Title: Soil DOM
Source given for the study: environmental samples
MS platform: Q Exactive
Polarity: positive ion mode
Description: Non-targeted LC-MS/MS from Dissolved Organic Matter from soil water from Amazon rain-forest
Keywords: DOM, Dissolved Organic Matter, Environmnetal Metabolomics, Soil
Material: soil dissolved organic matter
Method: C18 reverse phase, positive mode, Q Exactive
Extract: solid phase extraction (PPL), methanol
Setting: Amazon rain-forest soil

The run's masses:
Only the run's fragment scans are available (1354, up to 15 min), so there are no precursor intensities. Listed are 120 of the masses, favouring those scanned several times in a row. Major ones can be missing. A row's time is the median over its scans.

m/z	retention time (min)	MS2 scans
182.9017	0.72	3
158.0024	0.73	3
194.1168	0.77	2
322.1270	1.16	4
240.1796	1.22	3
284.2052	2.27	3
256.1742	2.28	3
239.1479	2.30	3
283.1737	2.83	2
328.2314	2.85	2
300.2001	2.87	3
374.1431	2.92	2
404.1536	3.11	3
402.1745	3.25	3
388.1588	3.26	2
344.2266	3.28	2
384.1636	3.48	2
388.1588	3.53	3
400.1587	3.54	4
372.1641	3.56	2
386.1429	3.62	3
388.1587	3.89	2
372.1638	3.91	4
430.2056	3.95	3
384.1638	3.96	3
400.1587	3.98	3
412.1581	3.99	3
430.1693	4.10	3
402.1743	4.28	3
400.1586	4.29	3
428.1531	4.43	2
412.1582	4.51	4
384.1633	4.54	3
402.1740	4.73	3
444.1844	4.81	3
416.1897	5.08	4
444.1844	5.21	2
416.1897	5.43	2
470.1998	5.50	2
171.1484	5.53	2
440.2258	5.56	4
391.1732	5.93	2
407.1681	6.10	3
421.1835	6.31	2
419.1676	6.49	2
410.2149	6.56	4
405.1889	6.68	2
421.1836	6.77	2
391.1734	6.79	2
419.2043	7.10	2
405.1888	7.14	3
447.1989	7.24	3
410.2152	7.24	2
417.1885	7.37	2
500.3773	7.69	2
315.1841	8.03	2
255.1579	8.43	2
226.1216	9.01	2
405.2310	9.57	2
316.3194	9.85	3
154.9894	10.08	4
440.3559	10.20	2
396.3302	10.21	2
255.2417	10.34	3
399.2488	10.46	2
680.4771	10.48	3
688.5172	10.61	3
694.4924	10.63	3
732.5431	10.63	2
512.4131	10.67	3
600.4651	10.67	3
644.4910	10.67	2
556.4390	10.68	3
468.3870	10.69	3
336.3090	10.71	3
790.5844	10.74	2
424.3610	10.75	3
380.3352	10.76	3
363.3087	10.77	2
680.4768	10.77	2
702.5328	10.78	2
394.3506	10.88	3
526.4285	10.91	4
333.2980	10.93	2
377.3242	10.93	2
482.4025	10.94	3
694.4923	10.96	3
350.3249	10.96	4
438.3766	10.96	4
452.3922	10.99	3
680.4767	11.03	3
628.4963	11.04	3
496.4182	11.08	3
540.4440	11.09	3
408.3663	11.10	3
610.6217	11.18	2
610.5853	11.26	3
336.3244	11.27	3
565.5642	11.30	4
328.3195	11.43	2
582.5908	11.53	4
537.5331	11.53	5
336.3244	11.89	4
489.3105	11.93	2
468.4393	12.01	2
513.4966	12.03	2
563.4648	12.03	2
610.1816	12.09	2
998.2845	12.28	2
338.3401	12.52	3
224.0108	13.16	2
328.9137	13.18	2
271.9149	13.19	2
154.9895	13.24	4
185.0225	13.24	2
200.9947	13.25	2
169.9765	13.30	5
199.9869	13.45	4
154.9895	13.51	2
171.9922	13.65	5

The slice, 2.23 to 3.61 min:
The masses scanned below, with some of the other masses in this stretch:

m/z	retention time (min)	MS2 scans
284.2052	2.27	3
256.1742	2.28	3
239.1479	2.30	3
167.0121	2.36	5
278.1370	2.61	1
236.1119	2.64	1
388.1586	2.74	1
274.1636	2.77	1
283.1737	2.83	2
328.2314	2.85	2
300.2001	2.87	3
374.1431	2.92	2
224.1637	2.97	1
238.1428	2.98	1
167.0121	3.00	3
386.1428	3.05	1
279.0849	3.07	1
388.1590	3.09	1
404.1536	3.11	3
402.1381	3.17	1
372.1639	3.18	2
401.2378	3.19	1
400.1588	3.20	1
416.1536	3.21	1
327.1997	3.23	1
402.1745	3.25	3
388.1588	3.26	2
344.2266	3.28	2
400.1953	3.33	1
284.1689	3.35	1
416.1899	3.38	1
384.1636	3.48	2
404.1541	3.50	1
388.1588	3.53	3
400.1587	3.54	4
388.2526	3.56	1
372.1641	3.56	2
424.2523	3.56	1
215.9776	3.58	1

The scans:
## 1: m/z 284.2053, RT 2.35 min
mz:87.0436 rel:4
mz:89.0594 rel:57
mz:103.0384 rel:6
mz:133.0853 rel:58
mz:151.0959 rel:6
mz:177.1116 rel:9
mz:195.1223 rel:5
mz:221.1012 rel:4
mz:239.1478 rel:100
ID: [M+NH4]+ of C12H26O6; best candidate, uncertain: 3,6,9,12,15-Pentaoxaheptadecan-1-ol, CCOCCOCCOCCOCCOCCO. Class: Organooxygen compounds.
Ranked candidates for C12H26O6 [M+NH4]+:
3,6,9,12,15-Pentaoxaheptadecan-1-ol, CCOCCOCCOCCOCCOCCO 0.54
other 0.46
Peak assignments:
m/z 239.1478 C10H23O6+ (C2H7N lost)
m/z 195.1223 C8H19O5+ (C4H11NO lost)
m/z 151.0959 C6H15O4+
m/z 133.0853 C6H13O3+
m/z 103.0384 C4H7O3+
m/z 89.0594 C4H9O2+

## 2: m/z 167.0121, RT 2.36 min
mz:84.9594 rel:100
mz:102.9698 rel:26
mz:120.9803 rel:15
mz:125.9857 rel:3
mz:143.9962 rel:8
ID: Likely inorganic or metal-containing ion.

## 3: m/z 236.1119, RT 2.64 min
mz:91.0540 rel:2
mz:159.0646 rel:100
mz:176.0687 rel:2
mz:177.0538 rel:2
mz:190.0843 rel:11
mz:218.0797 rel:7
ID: [M+NH4]+ of C9H14O6, probably triacetin, CC(=O)OCC(COC(C)=O)OC(C)=O.
Ranked candidates for C9H14O6 [M+NH4]+:
triacetin, CC(=O)OCC(COC(C)=O)OC(C)=O 0.80
1,1-diacetyloxypropan-2-yl acetate, CC(=O)OC(C)C(OC(C)=O)OC(C)=O 0.04
other 0.16
Peak assignments:
m/z 159.0646 C7H11O4+ (C2H7NO2 lost)

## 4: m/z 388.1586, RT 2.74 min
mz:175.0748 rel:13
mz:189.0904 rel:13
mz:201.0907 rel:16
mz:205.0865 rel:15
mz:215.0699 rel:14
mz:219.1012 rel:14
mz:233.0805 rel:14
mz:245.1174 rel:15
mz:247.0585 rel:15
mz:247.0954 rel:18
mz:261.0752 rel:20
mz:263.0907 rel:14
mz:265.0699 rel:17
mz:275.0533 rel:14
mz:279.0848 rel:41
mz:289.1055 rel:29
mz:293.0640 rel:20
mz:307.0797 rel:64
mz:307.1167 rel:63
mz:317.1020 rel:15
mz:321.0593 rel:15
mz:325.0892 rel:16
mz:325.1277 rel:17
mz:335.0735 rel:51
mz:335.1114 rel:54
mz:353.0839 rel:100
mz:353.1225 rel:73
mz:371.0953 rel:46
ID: C17H26NO9+; most likely C17H22O9 as [M+NH4]+. No structure assigned.
Peak assignments:
m/z 353.1225 C17H21O8+ (H2O + NH3 lost)
m/z 335.1114 C17H19O7+ (2 H2O + NH3 lost)
m/z 325.1277 C16H21O7+ (CH5NO2 lost)
m/z 307.1167 C16H19O6+
m/z 307.0797 C15H15O7+
m/z 293.0640 C14H13O7+
m/z 289.1055 C16H17O5+
m/z 279.0848 C14H15O6+
m/z 275.0533 C14H11O6+
m/z 263.0907 C14H15O5+
m/z 261.0752 C14H13O5+
m/z 247.0954 C14H15O4+
m/z 219.1012 C13H15O3+
m/z 201.0907 C13H13O2+
m/z 189.0904 C12H13O2+
m/z 175.0748 C11H11O2+

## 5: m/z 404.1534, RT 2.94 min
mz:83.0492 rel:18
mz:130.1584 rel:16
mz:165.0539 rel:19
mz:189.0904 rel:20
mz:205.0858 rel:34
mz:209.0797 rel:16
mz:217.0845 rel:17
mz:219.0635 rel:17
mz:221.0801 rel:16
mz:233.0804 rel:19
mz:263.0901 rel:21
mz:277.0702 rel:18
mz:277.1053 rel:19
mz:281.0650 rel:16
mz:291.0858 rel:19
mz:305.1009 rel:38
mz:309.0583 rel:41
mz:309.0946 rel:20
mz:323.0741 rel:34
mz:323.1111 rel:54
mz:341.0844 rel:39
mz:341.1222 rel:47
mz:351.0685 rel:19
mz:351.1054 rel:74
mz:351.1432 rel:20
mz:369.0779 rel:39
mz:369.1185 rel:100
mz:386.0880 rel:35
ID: Tentative composition C17H26NO10+.
Peak assignments:
m/z 351.1054 C17H19O8+ (2 H2O + NH3 lost)
m/z 341.1222 C16H21O8+ (CH5NO2 lost)
m/z 341.0844 C15H17O9+
m/z 323.1111 C16H19O7+
m/z 323.0741 C15H15O8+
m/z 309.0946 C15H17O7+
m/z 309.0583 C14H13O8+
m/z 305.1009 C16H17O6+
m/z 291.0858 C15H15O6+
m/z 277.1053 C15H17O5+
m/z 277.0702 C14H13O6+
m/z 263.0901 C14H15O5+
m/z 221.0801 C12H13O4+
m/z 219.0635 C12H11O4+
m/z 217.0845 C13H13O3+
m/z 209.0797 C11H13O4+
m/z 205.0858 C12H13O3+
m/z 189.0904 C12H13O2+
m/z 165.0539 C9H9O3+
m/z 83.0492 C5H7O+

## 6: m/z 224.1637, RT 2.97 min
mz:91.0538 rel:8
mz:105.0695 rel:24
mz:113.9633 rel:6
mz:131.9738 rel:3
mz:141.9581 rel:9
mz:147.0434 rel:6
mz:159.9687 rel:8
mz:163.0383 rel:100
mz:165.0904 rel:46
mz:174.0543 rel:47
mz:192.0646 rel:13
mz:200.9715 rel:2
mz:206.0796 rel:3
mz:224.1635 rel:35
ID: Composition C13H22NO2+; not identified further. A better scan would help confirm this. Some main peaks are unassigned, so the spectrum may be mixed.

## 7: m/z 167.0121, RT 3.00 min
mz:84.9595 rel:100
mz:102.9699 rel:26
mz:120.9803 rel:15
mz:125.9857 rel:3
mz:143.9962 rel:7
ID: Likely inorganic or metal-containing ion.

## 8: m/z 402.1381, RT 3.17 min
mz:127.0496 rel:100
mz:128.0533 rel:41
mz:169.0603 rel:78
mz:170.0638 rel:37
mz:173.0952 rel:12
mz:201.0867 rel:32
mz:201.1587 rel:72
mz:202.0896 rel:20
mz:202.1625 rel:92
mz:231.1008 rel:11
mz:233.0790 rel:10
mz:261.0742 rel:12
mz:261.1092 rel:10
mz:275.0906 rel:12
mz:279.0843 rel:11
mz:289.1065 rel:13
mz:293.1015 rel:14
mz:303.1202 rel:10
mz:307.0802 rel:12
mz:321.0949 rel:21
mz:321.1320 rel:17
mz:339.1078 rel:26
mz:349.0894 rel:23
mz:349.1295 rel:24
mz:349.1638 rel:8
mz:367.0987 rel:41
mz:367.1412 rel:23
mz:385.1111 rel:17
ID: Composition C17H24NO10+; not identified further. A better scan would help confirm this. Some main peaks are unassigned, so the spectrum may be mixed.

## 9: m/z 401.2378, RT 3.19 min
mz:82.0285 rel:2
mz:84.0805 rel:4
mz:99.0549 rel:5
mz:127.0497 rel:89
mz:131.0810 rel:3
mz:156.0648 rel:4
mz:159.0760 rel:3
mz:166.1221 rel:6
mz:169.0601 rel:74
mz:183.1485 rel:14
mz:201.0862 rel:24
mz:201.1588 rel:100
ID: Tentative composition C18H33N4O6+.
Peak assignments:
m/z 201.1588 C10H21N2O2+
m/z 201.0862 C8H13N2O4+
m/z 183.1485 C10H19N2O+
m/z 169.0601 C7H9N2O3+
m/z 166.1221 C10H16NO+
m/z 156.0648 C7H10NO3+
m/z 127.0497 C5H7N2O2+
m/z 99.0549 C4H7N2O+

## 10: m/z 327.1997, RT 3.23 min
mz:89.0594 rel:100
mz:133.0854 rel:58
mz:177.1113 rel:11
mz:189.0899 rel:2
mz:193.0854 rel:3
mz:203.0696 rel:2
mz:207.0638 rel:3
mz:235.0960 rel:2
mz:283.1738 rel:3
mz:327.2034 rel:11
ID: [M+H]+ of C14H30O8; a weak lead is heptaethylene glycol, OCCOCCOCCOCCOCCOCCOCCO or something close to it.
Ranked candidates for C14H30O8 [M+H]+:
heptaethylene glycol, OCCOCCOCCOCCOCCOCCOCCO 0.14
other 0.86
Peak assignments:
m/z 327.2034 C14H31O8+ precursor
m/z 177.1113 C8H17O4+
m/z 133.0854 C6H13O3+
m/z 89.0594 C4H9O2+

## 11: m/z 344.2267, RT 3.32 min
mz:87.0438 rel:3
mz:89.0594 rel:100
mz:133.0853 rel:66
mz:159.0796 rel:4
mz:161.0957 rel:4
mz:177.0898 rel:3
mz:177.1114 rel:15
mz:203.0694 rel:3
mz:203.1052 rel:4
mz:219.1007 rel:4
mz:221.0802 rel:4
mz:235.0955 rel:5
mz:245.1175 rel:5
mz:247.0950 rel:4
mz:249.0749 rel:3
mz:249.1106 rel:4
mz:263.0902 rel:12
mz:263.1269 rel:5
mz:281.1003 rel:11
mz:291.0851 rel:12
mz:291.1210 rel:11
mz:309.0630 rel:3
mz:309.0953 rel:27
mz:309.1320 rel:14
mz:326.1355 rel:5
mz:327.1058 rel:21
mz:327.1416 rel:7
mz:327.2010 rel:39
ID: Comes out with scan 10, and together they fit one molecule, C14H30O8, as [M+H]+ there and [M+NH4]+ here. [M+NH4]+ of C14H30O8; probably heptaethylene glycol, OCCOCCOCCOCCOCCOCCOCCO or a near isomer.
Ranked candidates for C14H30O8 [M+NH4]+:
heptaethylene glycol, OCCOCCOCCOCCOCCOCCOCCO 0.14
other 0.86
Peak assignments:
m/z 327.2010 C14H31O8+ (NH3 lost)
m/z 177.1114 C8H17O4+
m/z 133.0853 C6H13O3+
m/z 89.0594 C4H9O2+

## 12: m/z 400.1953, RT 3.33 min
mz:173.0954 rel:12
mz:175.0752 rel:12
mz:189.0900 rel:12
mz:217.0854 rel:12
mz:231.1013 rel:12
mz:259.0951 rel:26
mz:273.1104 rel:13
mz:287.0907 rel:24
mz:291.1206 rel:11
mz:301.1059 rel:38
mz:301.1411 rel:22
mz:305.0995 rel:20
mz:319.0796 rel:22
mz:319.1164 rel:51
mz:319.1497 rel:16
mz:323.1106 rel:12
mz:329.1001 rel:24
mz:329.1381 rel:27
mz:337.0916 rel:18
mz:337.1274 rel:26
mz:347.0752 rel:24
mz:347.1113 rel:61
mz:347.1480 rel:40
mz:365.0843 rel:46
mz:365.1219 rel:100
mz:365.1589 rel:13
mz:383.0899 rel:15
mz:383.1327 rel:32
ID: C19H30NO8+; most likely C19H26O8 as [M+NH4]+. No structure assigned.

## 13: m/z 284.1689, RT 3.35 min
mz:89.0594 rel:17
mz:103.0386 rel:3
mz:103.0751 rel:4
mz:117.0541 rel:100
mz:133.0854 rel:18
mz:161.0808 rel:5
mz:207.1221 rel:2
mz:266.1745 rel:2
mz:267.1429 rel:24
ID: [M+NH4]+ of C11H22O7; best candidate, uncertain: COC(=O)COCCOCCOCCOCCO. Class: Carboxylic acids and derivatives.
Ranked candidates for C11H22O7 [M+NH4]+:
COC(=O)COCCOCCOCCOCCO 0.69
other 0.31
Peak assignments:
m/z 267.1429 C11H23O7+ (NH3 lost)
m/z 133.0854 C6H13O3+
m/z 117.0541 C5H9O3+
m/z 89.0594 C4H9O2+

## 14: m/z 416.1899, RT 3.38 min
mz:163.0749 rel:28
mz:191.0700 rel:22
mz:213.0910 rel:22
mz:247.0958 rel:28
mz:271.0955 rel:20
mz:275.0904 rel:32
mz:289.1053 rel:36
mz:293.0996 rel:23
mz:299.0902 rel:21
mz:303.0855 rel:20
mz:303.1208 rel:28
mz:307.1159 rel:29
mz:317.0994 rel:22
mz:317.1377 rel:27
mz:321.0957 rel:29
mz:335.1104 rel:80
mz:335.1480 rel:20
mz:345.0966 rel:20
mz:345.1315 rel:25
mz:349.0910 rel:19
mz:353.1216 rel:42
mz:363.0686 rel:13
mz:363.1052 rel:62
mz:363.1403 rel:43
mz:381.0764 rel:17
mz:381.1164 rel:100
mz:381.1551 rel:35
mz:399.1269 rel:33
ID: Likely metal adduct ion.

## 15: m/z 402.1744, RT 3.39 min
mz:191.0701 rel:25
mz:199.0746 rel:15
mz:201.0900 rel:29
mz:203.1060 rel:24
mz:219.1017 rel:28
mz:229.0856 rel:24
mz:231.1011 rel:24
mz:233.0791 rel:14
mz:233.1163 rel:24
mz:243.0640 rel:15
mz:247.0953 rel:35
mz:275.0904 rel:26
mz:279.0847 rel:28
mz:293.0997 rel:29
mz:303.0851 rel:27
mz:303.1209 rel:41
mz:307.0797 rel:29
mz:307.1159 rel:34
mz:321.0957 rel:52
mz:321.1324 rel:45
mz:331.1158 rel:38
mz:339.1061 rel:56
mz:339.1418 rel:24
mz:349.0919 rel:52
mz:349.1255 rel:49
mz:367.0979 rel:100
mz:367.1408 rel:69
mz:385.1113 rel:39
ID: C18H28NO9+; most likely C18H24O9 as [M+NH4]+. No structure assigned.
Peak assignments:
m/z 339.1418 C17H23O7+ (CH5NO2 lost)
m/z 339.1061 C16H19O8+
m/z 331.1158 C18H19O6+
m/z 321.1324 C17H21O6+
m/z 321.0957 C16H17O7+
m/z 307.1159 C16H19O6+
m/z 307.0797 C15H15O7+
m/z 303.1209 C17H19O5+
m/z 303.0851 C16H15O6+
m/z 293.0997 C15H17O6+
m/z 275.0904 C15H15O5+
m/z 233.1163 C14H17O3+
m/z 203.1060 C13H15O2+
m/z 201.0900 C13H13O2+
m/z 199.0746 C13H11O2+
m/z 191.0701 C11H11O3+

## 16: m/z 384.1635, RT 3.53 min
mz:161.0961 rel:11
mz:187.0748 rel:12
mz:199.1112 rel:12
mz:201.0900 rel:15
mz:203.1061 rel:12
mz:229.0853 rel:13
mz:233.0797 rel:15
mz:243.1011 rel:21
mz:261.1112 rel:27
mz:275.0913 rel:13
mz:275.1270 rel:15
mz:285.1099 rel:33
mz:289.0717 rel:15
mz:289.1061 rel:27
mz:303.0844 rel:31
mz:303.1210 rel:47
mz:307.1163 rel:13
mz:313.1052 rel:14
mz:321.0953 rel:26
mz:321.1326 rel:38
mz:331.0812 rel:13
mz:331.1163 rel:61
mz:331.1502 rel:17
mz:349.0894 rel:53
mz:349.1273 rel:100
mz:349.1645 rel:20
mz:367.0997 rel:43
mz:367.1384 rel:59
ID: C18H26NO8+; most likely C18H22O8 as [M+NH4]+. No structure assigned.
Peak assignments:
m/z 367.1384 C18H23O8+ (NH3 lost)
m/z 349.1273 C18H21O7+ (H2O + NH3 lost)
m/z 331.1163 C18H19O6+ (2 H2O + NH3 lost)
m/z 321.1326 C17H21O6+ (CH5NO2 lost)
m/z 321.0953 C16H17O7+
m/z 313.1052 C18H17O5+
m/z 307.1163 C16H19O6+ (C2H7NO2 lost)
m/z 303.1210 C17H19O5+
m/z 303.0844 C16H15O6+
m/z 289.1061 C16H17O5+
m/z 275.1270 C16H19O4+
m/z 261.1112 C15H17O4+
m/z 243.1011 C15H15O3+
m/z 233.0797 C13H13O4+
m/z 203.1061 C13H15O2+
m/z 201.0900 C13H13O2+
m/z 199.1112 C14H15O+
m/z 187.0748 C12H11O2+
m/z 161.0961 C11H13O+

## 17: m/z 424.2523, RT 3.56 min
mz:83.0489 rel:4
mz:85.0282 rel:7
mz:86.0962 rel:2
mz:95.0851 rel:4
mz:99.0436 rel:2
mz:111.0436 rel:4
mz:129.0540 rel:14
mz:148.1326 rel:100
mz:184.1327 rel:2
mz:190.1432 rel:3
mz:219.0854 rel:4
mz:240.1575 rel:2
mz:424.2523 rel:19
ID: Ranked ion formulas (unconfirmed): C19H38NO9+ 0.90. Assuming C19H38NO9+: assigned ions: 219.0854 C9H15O6+, 129.0540 C6H9O3+, 95.0851 C7H11+, 85.0282 C4H5O2+.

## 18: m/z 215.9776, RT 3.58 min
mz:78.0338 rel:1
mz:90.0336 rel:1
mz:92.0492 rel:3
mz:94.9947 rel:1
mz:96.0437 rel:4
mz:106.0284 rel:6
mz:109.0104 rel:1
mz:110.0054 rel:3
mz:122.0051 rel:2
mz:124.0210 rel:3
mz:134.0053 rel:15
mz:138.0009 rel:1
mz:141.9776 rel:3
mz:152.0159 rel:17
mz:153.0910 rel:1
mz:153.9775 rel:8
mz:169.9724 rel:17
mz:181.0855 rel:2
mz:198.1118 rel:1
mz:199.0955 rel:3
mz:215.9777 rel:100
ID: Neutral formula C7H5NO3S2 ([M+H]+); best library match 2-Benzothiazolesulfonic acid, SMILES n1c(S(=O)(=O)O)sc2ccccc12. Isomers are not excluded.
Peak assignments:
m/z 215.9777 C7H6NO3S2+ precursor
m/z 169.9724 C6H4NOS2+ (CH2O2 lost)
m/z 153.9775 C6H4NS2+ (CH2O3 lost)
m/z 152.0159 C7H6NOS+ (O2S lost)
m/z 141.9776 C5H4NS2+ (C2H2O3 lost)
m/z 138.0009 C6H4NOS+ (CH2O2S lost)
m/z 134.0053 C7H4NS+ (H2O3S lost)
m/z 124.0210 C6H6NS+ (CO3S lost)
m/z 122.0051 C6H4NS+ (CH2O3S lost)
m/z 110.0054 C5H4NS+
m/z 109.0104 C6H5S+
m/z 106.0284 C6H4NO+
m/z 96.0437 C5H6NO+
m/z 92.0492 C6H6N+
m/z 90.0336 C6H4N+
m/z 78.0338 C5H4N+

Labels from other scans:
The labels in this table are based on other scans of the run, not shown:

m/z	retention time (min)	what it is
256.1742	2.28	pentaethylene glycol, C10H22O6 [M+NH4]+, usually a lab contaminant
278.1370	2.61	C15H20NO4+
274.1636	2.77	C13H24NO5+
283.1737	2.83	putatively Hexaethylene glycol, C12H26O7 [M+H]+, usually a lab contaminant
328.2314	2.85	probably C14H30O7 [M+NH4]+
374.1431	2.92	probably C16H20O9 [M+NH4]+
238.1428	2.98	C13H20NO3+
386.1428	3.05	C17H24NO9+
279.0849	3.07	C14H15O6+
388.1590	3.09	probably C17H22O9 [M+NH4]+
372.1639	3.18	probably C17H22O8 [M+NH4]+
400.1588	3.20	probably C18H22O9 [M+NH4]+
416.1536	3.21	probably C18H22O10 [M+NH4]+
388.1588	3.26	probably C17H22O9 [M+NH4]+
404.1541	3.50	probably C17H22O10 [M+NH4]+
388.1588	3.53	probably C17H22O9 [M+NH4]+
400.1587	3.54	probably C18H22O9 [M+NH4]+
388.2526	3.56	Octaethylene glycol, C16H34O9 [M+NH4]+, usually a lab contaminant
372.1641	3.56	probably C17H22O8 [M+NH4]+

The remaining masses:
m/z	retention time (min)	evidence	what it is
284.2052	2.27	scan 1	tentatively 3,6,9,12,15-Pentaoxaheptadecan-1-ol, C12H26O6 [M+NH4]+, usually a lab contaminant
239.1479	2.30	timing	probably [M+H]+ of the molecule that gives 256.1742 (pentaethylene glycol), usually a lab contaminant
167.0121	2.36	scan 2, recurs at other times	probably an inorganic or metal-containing ion (perhaps background, or a peak's tail)
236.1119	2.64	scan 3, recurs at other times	likely triacetin, C9H14O6 [M+NH4]+ (perhaps background, or a peak's tail)
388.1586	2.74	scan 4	probably C17H22O9 [M+NH4]+
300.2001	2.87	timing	probably [M+NH4]+ of the molecule that gives 283.1737 (putatively Hexaethylene glycol), usually a lab contaminant
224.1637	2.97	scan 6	probably C13H22NO2+ (the spectrum may be mixed)
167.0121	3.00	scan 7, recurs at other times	probably an inorganic or metal-containing ion (perhaps background, or a peak's tail)
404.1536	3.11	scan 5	tentatively C17H26NO10+
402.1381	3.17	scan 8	probably C17H24NO10+ (the spectrum may be mixed)
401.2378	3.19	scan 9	tentatively C18H33N4O6+
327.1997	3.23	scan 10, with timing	probably [M+H]+ of the molecule that gives 344.2266 (likely heptaethylene glycol or an isomer), usually a lab contaminant
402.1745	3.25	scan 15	probably C18H24O9 [M+NH4]+
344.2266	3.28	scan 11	likely heptaethylene glycol or an isomer, C14H30O8 [M+NH4]+, usually a lab contaminant
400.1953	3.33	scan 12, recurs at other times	probably C19H26O8 [M+NH4]+ (perhaps background, or a peak's tail)
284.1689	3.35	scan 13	tentatively COC(=O)COCCOCCOCCOCCO, C11H22O7 [M+NH4]+, usually a lab contaminant
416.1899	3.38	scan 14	probably a metal adduct ion
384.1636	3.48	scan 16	probably C18H22O8 [M+NH4]+
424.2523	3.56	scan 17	unassigned
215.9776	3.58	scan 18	putatively 2-Benzothiazolesulfonic acid, C7H5NO3S2 [M+H]+, usually a lab contaminant

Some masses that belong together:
- At 2.28 min, 2 masses probably come from one molecule, pentaethylene glycol (C10H22O6), usually a lab contaminant: 256.1742 [M+NH4]+ and 239.1479 [M+H]+.
- At 2.83 min, 2 masses probably come from one molecule, putatively Hexaethylene glycol (C12H26O7), usually a lab contaminant: 283.1737 [M+H]+ and 300.2001 [M+NH4]+.
- At 3.28 min, 2 masses probably come from one molecule, likely heptaethylene glycol or an isomer (C14H30O8), usually a lab contaminant: 344.2266 [M+NH4]+ and 327.1997 [M+H]+.